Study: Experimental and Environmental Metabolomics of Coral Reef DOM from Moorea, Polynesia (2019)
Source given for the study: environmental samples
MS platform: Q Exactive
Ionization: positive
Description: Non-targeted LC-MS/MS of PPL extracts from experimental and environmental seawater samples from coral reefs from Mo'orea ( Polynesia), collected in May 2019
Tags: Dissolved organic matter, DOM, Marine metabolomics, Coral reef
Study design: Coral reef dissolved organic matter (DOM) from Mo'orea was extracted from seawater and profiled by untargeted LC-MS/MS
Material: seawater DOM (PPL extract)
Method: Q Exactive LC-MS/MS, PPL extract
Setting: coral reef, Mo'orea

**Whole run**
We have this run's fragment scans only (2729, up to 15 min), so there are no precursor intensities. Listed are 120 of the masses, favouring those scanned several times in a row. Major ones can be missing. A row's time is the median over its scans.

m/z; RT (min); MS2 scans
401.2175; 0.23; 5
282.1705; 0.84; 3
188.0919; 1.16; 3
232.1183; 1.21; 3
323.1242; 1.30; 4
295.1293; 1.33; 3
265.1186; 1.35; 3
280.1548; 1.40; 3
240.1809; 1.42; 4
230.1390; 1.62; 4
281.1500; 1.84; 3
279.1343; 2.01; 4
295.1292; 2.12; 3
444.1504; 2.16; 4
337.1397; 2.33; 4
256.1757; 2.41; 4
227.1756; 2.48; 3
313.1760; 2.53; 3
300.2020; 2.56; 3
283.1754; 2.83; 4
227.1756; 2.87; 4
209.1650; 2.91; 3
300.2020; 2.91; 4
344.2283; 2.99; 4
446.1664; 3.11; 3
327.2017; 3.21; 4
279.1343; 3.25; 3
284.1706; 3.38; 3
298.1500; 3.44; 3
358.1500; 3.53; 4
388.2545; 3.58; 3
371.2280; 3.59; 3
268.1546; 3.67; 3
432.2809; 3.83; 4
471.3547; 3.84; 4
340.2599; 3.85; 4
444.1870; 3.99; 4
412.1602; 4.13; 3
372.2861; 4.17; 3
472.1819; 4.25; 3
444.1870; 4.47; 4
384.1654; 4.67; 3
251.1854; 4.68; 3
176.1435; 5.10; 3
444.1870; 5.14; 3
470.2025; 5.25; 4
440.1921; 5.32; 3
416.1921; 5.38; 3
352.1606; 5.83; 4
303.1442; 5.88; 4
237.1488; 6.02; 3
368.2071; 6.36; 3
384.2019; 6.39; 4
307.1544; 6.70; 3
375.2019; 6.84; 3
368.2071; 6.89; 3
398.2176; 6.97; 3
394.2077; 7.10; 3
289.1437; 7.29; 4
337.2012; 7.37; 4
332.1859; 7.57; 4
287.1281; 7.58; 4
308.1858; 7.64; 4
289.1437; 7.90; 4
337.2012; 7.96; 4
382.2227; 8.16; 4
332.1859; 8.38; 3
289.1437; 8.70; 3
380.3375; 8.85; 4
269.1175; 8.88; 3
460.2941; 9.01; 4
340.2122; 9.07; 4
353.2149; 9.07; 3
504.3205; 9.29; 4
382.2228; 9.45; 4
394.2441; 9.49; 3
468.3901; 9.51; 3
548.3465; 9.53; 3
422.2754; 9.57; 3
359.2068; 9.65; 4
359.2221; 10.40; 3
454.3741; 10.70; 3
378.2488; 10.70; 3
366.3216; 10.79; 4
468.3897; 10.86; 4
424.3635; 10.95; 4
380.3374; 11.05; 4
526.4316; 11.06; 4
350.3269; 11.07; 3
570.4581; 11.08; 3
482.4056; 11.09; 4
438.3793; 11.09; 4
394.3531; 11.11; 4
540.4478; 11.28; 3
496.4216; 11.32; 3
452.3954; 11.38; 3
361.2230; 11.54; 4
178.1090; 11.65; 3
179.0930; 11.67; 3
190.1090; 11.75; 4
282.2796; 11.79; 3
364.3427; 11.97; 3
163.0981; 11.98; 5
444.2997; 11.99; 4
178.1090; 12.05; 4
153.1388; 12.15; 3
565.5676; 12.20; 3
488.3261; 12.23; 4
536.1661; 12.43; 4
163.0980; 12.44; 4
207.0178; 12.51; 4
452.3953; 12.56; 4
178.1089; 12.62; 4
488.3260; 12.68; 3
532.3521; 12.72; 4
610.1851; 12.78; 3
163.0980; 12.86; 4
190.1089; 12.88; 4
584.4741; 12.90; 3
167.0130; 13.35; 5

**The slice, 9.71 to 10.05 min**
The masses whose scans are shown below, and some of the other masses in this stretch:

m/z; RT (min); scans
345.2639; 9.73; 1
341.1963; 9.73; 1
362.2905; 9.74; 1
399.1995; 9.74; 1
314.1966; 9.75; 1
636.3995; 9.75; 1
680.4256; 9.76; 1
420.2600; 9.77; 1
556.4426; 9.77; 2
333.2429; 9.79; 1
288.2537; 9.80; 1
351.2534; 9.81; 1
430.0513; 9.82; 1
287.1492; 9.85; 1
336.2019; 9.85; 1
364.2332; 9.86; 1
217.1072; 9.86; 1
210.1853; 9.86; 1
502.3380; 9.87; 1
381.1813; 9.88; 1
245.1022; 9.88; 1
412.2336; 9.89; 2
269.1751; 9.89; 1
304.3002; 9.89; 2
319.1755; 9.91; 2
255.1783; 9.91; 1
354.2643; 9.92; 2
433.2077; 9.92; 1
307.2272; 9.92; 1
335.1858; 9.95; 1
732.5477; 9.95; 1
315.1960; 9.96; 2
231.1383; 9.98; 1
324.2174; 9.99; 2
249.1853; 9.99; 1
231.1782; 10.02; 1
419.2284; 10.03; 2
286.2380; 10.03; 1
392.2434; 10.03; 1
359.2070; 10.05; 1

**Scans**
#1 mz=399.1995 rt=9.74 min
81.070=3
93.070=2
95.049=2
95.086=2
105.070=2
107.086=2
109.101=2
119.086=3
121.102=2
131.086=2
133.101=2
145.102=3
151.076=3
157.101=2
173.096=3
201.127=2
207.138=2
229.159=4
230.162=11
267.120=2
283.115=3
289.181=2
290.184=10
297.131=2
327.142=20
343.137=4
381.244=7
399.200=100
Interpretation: Tentative composition C18H32NaO8+.
Assigned peaks: m/z 399.200 C18H32NaO8+ (precursor); m/z 343.137 C14H24NaO8+ loss of C4H8; m/z 327.142 C14H24NaO7+ loss of C4H8O; m/z 297.131 C13H22NaO6+; m/z 283.115 C12H20NaO6+; m/z 267.120 C12H20NaO5+; m/z 229.159 C16H21O+; m/z 207.138 C13H19O2+; m/z 201.127 C14H17O+; m/z 173.096 C12H13O+; m/z 157.101 C12H13+; m/z 151.076 C9H11O2+; m/z 145.102 C11H13+; m/z 133.101 C10H13+; m/z 131.086 C10H11+; m/z 121.102 C9H13+; m/z 119.086 C9H11+; m/z 109.101 C8H13+; m/z 107.086 C8H11+; m/z 105.070 C8H9+; m/z 95.086 C7H11+; m/z 95.049 C6H7O+; m/z 93.070 C7H9+; m/z 81.070 C6H9+

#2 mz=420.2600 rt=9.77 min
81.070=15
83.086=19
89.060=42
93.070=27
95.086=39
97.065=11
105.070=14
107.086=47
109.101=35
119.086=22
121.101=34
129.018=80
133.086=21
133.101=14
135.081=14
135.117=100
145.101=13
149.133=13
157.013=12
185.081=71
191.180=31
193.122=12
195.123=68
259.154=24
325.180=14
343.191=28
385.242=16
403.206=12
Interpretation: Tentative composition C20H38NO8+.
Assigned peaks: m/z 259.154 C13H23O5+; m/z 195.123 C8H19O5+; m/z 193.122 C12H17O2+; m/z 191.180 C14H23+; m/z 185.081 C9H13O4+; m/z 157.013 C6H5O5+; m/z 149.133 C11H17+; m/z 145.101 C11H13+; m/z 135.117 C10H15+; m/z 135.081 C9H11O+; m/z 133.101 C10H13+; m/z 133.086 C6H13O3+; m/z 129.018 C5H5O4+; m/z 121.101 C9H13+; m/z 119.086 C9H11+; m/z 109.101 C8H13+; m/z 107.086 C8H11+; m/z 105.070 C8H9+; m/z 97.065 C6H9O+; m/z 95.086 C7H11+; m/z 93.070 C7H9+; m/z 89.060 C4H9O2+; m/z 83.086 C6H11+; m/z 81.070 C6H9+

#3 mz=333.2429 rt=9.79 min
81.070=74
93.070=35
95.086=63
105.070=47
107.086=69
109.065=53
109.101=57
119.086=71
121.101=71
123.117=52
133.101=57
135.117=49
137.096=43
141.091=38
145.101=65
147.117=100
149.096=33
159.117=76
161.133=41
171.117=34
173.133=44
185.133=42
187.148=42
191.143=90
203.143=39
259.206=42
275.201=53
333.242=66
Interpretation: Ion formula C21H33O3+; adduct and structure open.
Assigned peaks: m/z 333.242 C21H33O3+ (precursor); m/z 275.201 C18H27O2+ loss of C3H6O; m/z 259.206 C18H27O+ loss of C3H6O2; m/z 203.143 C14H19O+; m/z 191.143 C13H19O+; m/z 187.148 C14H19+; m/z 185.133 C14H17+; m/z 173.133 C13H17+; m/z 171.117 C13H15+; m/z 161.133 C12H17+; m/z 159.117 C12H15+; m/z 149.096 C10H13O+; m/z 147.117 C11H15+; m/z 145.101 C11H13+; m/z 141.091 C8H13O2+; m/z 137.096 C9H13O+; m/z 135.117 C10H15+; m/z 133.101 C10H13+; m/z 123.117 C9H15+; m/z 121.101 C9H13+; m/z 119.086 C9H11+; m/z 109.101 C8H13+; m/z 109.065 C7H9O+; m/z 107.086 C8H11+; m/z 105.070 C8H9+; m/z 95.086 C7H11+; m/z 93.070 C7H9+; m/z 81.070 C6H9+

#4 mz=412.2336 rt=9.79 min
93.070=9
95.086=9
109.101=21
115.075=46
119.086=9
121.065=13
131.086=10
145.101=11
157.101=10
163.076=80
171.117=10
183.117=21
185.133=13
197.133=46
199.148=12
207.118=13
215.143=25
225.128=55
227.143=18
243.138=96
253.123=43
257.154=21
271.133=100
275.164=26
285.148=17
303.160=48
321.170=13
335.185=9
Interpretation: C21H34NO7+; most likely C21H30O7 as [M+NH4]+. No structure assigned.
Assigned peaks: m/z 335.185 C19H27O5+ loss of C2H7NO2; m/z 321.170 C18H25O5+ loss of C3H9NO2; m/z 303.160 C18H23O4+; m/z 285.148 C18H21O3+; m/z 275.164 C17H23O3+; m/z 225.128 C16H17O+; m/z 215.143 C15H19O+; m/z 207.118 C16H15+; m/z 199.148 C15H19+; m/z 197.133 C15H17+; m/z 185.133 C14H17+; m/z 183.117 C14H15+; m/z 171.117 C13H15+; m/z 163.076 C10H11O2+; m/z 157.101 C12H13+; m/z 145.101 C11H13+; m/z 131.086 C10H11+; m/z 121.065 C8H9O+; m/z 119.086 C9H11+; m/z 115.075 C6H11O2+; m/z 109.101 C8H13+; m/z 95.086 C7H11+; m/z 93.070 C7H9+

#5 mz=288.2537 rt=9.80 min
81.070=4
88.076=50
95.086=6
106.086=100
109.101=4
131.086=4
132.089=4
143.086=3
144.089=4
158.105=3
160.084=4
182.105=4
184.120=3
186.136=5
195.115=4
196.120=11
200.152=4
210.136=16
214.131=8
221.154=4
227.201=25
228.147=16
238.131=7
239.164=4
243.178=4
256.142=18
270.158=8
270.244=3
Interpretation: [M+H]+ of C16H33NO3; a weak lead is Lauryl diethanolamide, CCCCCCCCCCCC(=O)N(CCO)CCO or something close to it. Class: Fatty Acyls.
Assigned peaks: m/z 227.201 C14H27O2+ loss of C2H7NO; m/z 131.086 C10H11+; m/z 106.086 C4H12NO2+; m/z 95.086 C7H11+; m/z 88.076 C4H10NO+

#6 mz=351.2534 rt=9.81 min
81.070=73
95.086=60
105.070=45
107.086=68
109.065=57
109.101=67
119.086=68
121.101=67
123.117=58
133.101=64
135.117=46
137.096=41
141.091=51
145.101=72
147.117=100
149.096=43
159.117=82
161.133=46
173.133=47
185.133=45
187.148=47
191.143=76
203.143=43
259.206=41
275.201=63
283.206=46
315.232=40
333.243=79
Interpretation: C21H35O4+; most likely C21H34O4 as [M+H]+. No structure assigned.
Assigned peaks: m/z 333.243 C21H33O3+ loss of H2O; m/z 315.232 C21H31O2+ loss of 2 H2O; m/z 283.206 C20H27O+; m/z 275.201 C18H27O2+ loss of C3H8O2; m/z 259.206 C18H27O+ loss of C3H8O3; m/z 203.143 C14H19O+; m/z 191.143 C13H19O+; m/z 187.148 C14H19+; m/z 185.133 C14H17+; m/z 173.133 C13H17+; m/z 161.133 C12H17+; m/z 159.117 C12H15+; m/z 149.096 C10H13O+; m/z 147.117 C11H15+; m/z 145.101 C11H13+; m/z 141.091 C8H13O2+; m/z 137.096 C9H13O+; m/z 135.117 C10H15+; m/z 133.101 C10H13+; m/z 123.117 C9H15+; m/z 121.101 C9H13+; m/z 119.086 C9H11+; m/z 109.101 C8H13+; m/z 109.065 C7H9O+; m/z 107.086 C8H11+; m/z 105.070 C8H9+; m/z 95.086 C7H11+; m/z 81.070 C6H9+

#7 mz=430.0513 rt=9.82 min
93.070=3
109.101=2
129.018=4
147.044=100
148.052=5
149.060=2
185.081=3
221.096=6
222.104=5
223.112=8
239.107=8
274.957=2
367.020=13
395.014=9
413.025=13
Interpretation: Tentative formulas, best first: C21H17ClNO5S+, score 0.27. Losses from the precursor: NH3 to 413.025.

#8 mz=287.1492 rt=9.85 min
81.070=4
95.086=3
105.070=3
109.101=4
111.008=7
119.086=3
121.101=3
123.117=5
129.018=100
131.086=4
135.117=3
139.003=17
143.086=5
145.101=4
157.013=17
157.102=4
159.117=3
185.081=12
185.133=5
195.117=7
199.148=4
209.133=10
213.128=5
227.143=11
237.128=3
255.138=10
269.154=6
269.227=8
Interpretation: C14H23O6+; most likely C14H22O6 as [M+H]+. No structure assigned.
Assigned peaks: m/z 185.081 C9H13O4+; m/z 157.102 C12H13+; m/z 157.013 C6H5O5+; m/z 143.086 C11H11+; m/z 131.086 C10H11+; m/z 129.018 C5H5O4+; m/z 123.117 C9H15+; m/z 111.008 C5H3O3+; m/z 81.070 C6H9+

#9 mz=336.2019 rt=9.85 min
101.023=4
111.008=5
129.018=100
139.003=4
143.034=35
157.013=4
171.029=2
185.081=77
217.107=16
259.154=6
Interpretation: C15H30NO7+; most likely C15H26O7 as [M+NH4]+. No structure assigned.
Assigned peaks: m/z 259.154 C13H23O5+ loss of C2H7NO2; m/z 217.107 C10H17O5+; m/z 143.034 C6H7O4+; m/z 129.018 C5H5O4+; m/z 111.008 C5H3O3+; m/z 101.023 C4H5O3+
Chance of each structure for C15H26O7 [M+NH4]+: CCCCOC(=O)CC(O)(CC(=O)OCCCC)C(=O)OC (in silico), p=8%; CCCCOC(=O)CC(O)(CC(=O)OC)C(=O)OCCCC (in silico), p=4%; not listed, p=88%

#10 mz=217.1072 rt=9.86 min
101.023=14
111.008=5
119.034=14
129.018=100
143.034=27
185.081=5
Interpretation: Tentative composition C10H17O5+. Class: Keto acids and derivatives. Possibly formed in the source.
Assigned peaks: m/z 185.081 C9H13O4+ loss of CH4O; m/z 143.034 C6H7O4+ loss of C4H10O; m/z 129.018 C5H5O4+ loss of C5H12O; m/z 119.034 C4H7O4+ loss of C6H10O; m/z 111.008 C5H3O3+; m/z 101.023 C4H5O3+

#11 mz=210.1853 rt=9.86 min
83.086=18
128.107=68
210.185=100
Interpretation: C13H24NO+; most likely C13H23NO as [M+H]+. No structure assigned.
Assigned peaks: m/z 210.185 C13H24NO+ (precursor); m/z 128.107 C7H14NO+ loss of C6H10; m/z 83.086 C6H11+
Chance of each structure for C13H23NO [M+H]+: N,N-dicyclohexylformamide, O=CN(C1CCCCC1)C1CCCCC1, p=40%; N-cyclohexylcyclohexanecarboxamide, O=C(NC1CCCCC1)C1CCCCC1, p=7%; not listed, p=53%

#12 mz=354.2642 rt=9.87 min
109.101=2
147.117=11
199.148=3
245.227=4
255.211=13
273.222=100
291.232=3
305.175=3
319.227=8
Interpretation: C20H36NO4+; most likely C20H32O4 as [M+NH4]+. No structure assigned.
Assigned peaks: m/z 319.227 C20H31O3+ loss of H2O + NH3; m/z 273.222 C19H29O+; m/z 255.211 C19H27+; m/z 147.117 C11H15+

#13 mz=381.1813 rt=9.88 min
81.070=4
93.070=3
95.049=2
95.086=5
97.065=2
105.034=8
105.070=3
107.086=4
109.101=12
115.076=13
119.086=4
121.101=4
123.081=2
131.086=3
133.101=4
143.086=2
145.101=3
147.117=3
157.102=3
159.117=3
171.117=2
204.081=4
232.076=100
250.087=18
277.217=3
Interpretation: [M+NH4]+ of C22H21NO4; a weak lead is CCC(COC(=O)C(C#N)=C(c1ccccc1)c1ccccc1)CC(=O)O or something close to it.
Assigned peaks: m/z 250.087 C16H12NO2+; m/z 232.076 C16H10NO+; m/z 204.081 C15H10N+; m/z 115.076 C6H11O2+; m/z 109.101 C8H13+; m/z 107.086 C8H11+; m/z 105.034 C7H5O+; m/z 95.086 C7H11+; m/z 81.070 C6H9+
Chance of each structure for C22H21NO4 [M+NH4]+: CCC(COC(=O)C(C#N)=C(c1ccccc1)c1ccccc1)CC(=O)O, p=13%; 4-acetyloxybutyl 2-cyano-3,3-diphenylprop-2-enoate, CC(=O)OCCCCOC(=O)C(C#N)=C(c1ccccc1)c1ccccc1, p=6%; not listed, p=81%

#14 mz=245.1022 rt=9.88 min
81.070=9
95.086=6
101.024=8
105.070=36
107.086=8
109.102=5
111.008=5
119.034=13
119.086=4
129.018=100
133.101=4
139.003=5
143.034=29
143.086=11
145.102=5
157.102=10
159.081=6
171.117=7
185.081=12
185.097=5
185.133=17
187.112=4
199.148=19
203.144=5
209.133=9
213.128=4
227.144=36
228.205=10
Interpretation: Tentative composition C11H17O6+.
Assigned peaks: m/z 185.081 C9H13O4+ loss of C2H4O2; m/z 143.034 C6H7O4+; m/z 133.101 C10H13+; m/z 129.018 C5H5O4+; m/z 119.086 C9H11+; m/z 119.034 C4H7O4+; m/z 111.008 C5H3O3+; m/z 109.102 C8H13+; m/z 107.086 C8H11+; m/z 105.070 C8H9+; m/z 101.024 C4H5O3+; m/z 95.086 C7H11+; m/z 81.070 C6H9+

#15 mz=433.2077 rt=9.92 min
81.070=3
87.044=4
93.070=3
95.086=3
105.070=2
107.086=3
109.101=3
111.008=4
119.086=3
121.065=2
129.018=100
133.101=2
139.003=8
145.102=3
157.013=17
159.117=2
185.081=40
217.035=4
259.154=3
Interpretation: C20H33O10+; most likely C20H32O10 as [M+H]+. No structure assigned.
Assigned peaks: m/z 217.035 C8H9O7+; m/z 185.081 C9H13O4+; m/z 157.013 C6H5O5+; m/z 129.018 C5H5O4+; m/z 111.008 C5H3O3+

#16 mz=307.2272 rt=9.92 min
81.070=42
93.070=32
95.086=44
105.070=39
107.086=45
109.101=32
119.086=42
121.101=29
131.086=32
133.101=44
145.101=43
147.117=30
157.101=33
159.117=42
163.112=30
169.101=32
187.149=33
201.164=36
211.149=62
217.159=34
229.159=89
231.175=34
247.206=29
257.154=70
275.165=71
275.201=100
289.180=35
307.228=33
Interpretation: Ion formula C19H31O3+; adduct and structure open.
Assigned peaks: m/z 307.228 C19H31O3+ (precursor); m/z 275.201 C18H27O2+ loss of CH4O; m/z 247.206 C17H27O+ loss of C2H4O2; m/z 231.175 C16H23O+ loss of C3H8O2; m/z 229.159 C16H21O+; m/z 217.159 C15H21O+ loss of C4H10O2; m/z 211.149 C16H19+; m/z 201.164 C15H21+; m/z 187.149 C14H19+; m/z 163.112 C11H15O+; m/z 159.117 C12H15+; m/z 157.101 C12H13+; m/z 147.117 C11H15+; m/z 145.101 C11H13+; m/z 133.101 C10H13+; m/z 131.086 C10H11+; m/z 121.101 C9H13+; m/z 119.086 C9H11+; m/z 109.101 C8H13+; m/z 107.086 C8H11+; m/z 105.070 C8H9+; m/z 95.086 C7H11+; m/z 93.070 C7H9+; m/z 81.070 C6H9+

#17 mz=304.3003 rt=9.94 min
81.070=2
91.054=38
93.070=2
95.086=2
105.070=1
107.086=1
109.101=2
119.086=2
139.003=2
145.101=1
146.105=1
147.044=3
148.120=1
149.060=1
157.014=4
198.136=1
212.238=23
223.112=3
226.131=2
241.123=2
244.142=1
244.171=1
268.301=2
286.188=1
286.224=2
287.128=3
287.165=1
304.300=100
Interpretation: Ion formula C21H38N+; adduct and structure open.
Assigned peaks: m/z 304.300 C21H38N+ (precursor); m/z 212.238 C14H30N+ loss of C7H8; m/z 119.086 C9H11+; m/z 109.101 C8H13+; m/z 95.086 C7H11+; m/z 93.070 C7H9+; m/z 91.054 C7H7+; m/z 81.070 C6H9+

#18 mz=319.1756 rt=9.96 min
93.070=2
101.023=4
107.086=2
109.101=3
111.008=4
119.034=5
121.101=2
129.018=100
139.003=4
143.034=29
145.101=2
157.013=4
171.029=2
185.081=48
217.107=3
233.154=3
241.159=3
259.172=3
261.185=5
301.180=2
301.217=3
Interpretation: Elutes with scan 9, and the two masses fit one molecule, C15H26O7, as [M+NH4]+ there and [M+H]+ here. The ion is then C15H27O7+.
Assigned peaks: m/z 185.081 C9H13O4+; m/z 157.013 C6H5O5+; m/z 143.034 C6H7O4+; m/z 129.018 C5H5O4+; m/z 119.034 C4H7O4+; m/z 101.023 C4H5O3+
Chance of each structure for C15H26O7 [M+H]+: CCCCOC(=O)CC(O)(CC(=O)OCCCC)C(=O)OC (in silico), p=12%; CCCCOC(=O)CC(O)(CC(=O)OC)C(=O)OCCCC (in silico), p=7%; CCCCOC(CC(=O)OC)(CC(=O)OCCC)C(=O)OC, p=3%; not listed, p=78%

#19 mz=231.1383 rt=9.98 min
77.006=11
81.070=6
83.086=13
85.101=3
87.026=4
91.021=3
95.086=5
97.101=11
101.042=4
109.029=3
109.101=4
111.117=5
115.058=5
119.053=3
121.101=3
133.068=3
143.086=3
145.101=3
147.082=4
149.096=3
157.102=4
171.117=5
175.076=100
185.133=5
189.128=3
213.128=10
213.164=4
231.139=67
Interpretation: Ion formula C15H19O2+; adduct and structure open.
Assigned peaks: m/z 231.139 C15H19O2+ (precursor); m/z 213.128 C15H17O+ loss of H2O; m/z 185.133 C14H17+ loss of CH2O2; m/z 175.076 C11H11O2+ loss of C4H8; m/z 171.117 C13H15+ loss of C2H4O2; m/z 157.102 C12H13+ loss of C3H6O2; m/z 111.117 C8H15+; m/z 109.101 C8H13+; m/z 97.101 C7H13+; m/z 95.086 C7H11+; m/z 83.086 C6H11+; m/z 81.070 C6H9+

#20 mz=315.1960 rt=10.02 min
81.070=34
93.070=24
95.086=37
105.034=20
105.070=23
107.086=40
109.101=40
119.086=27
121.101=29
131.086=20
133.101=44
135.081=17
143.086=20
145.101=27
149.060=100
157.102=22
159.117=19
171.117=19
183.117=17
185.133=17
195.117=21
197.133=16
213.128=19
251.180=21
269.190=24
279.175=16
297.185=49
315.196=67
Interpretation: Ion formula C20H27O3+; adduct and structure open.
Assigned peaks: m/z 315.196 C20H27O3+ (precursor); m/z 297.185 C20H25O2+ loss of H2O; m/z 279.175 C20H23O+ loss of 2 H2O; m/z 269.190 C19H25O+ loss of CH2O2; m/z 251.180 C19H23+ loss of CH2O2 + H2O; m/z 213.128 C15H17O+; m/z 197.133 C15H17+; m/z 195.117 C15H15+; m/z 185.133 C14H17+; m/z 183.117 C14H15+; m/z 171.117 C13H15+; m/z 159.117 C12H15+; m/z 157.102 C12H13+; m/z 149.060 C9H9O2+; m/z 145.101 C11H13+; m/z 143.086 C11H11+; m/z 135.081 C9H11O+; m/z 133.101 C10H13+; m/z 131.086 C10H11+; m/z 121.101 C9H13+; m/z 119.086 C9H11+; m/z 109.101 C8H13+; m/z 107.086 C8H11+; m/z 105.070 C8H9+; m/z 105.034 C7H5O+; m/z 95.086 C7H11+; m/z 93.070 C7H9+; m/z 81.070 C6H9+

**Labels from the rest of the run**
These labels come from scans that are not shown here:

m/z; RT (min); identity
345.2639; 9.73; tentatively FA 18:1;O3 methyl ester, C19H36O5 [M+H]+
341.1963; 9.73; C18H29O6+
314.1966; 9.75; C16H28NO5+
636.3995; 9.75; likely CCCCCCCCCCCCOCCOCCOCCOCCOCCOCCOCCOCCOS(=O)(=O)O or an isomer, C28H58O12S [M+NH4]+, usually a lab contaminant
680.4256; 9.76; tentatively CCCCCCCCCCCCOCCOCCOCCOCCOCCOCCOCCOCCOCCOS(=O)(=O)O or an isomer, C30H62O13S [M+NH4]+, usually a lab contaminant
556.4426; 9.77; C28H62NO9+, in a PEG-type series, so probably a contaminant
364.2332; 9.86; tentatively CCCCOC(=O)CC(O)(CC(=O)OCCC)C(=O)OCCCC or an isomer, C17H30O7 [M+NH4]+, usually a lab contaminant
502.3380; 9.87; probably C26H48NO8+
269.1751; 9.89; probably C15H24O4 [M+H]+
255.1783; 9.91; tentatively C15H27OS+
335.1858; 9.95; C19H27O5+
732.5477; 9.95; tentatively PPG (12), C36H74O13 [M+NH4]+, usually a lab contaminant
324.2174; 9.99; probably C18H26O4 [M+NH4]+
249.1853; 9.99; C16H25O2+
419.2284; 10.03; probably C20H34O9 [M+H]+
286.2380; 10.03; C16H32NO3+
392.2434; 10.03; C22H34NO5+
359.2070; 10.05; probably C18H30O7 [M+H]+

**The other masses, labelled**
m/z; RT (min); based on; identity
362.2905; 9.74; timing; probably [M+NH4]+ of the molecule that gives 345.2639 (tentatively FA 18:1;O3 methyl ester)
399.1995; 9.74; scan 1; tentatively C18H32NaO8+
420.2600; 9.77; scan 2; tentatively C20H38NO8+
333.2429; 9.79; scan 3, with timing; probably [M+H-H2O]+ of the molecule that gives 351.2534 (C21H34O4)
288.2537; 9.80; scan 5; tentatively Lauryl diethanolamide or an isomer, C16H33NO3 [M+H]+, usually a lab contaminant
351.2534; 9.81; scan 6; probably C21H34O4 [M+H]+
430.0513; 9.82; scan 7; no label
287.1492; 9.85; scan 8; probably C14H22O6 [M+H]+
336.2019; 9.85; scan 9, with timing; probably [M+NH4]+ of the molecule that gives 319.1755 (C15H26O7)
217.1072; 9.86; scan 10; tentatively C10H17O5+
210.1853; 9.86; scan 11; probably C13H23NO [M+H]+
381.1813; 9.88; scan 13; tentatively CCC(COC(=O)C(C#N)=C(c1ccccc1)c1ccccc1)CC(=O)O or an isomer, C22H21NO4 [M+NH4]+, usually a lab contaminant
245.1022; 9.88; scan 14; tentatively C11H17O6+
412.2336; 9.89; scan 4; probably C21H30O7 [M+NH4]+
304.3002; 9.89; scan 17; C21H38N+
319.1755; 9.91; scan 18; probably C15H26O7 [M+H]+
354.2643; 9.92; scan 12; probably C20H32O4 [M+NH4]+
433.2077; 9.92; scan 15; probably C20H32O10 [M+H]+
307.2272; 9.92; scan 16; C19H31O3+
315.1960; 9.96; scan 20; C20H27O3+
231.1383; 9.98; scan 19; C15H19O2+
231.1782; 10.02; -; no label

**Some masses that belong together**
- At 9.73 min, 2 masses probably come from one molecule, tentatively FA 18:1;O3 methyl ester (C19H36O5): 345.2639 [M+H]+ and 362.2905 [M+NH4]+.
- At 9.81 min, 2 masses probably come from one molecule, C21H34O4: 351.2534 [M+H]+ and 333.2429 [M+H-H2O]+.
- At 9.91 min, 2 masses probably come from one molecule, C15H26O7: 319.1755 [M+H]+ and 336.2019 [M+NH4]+.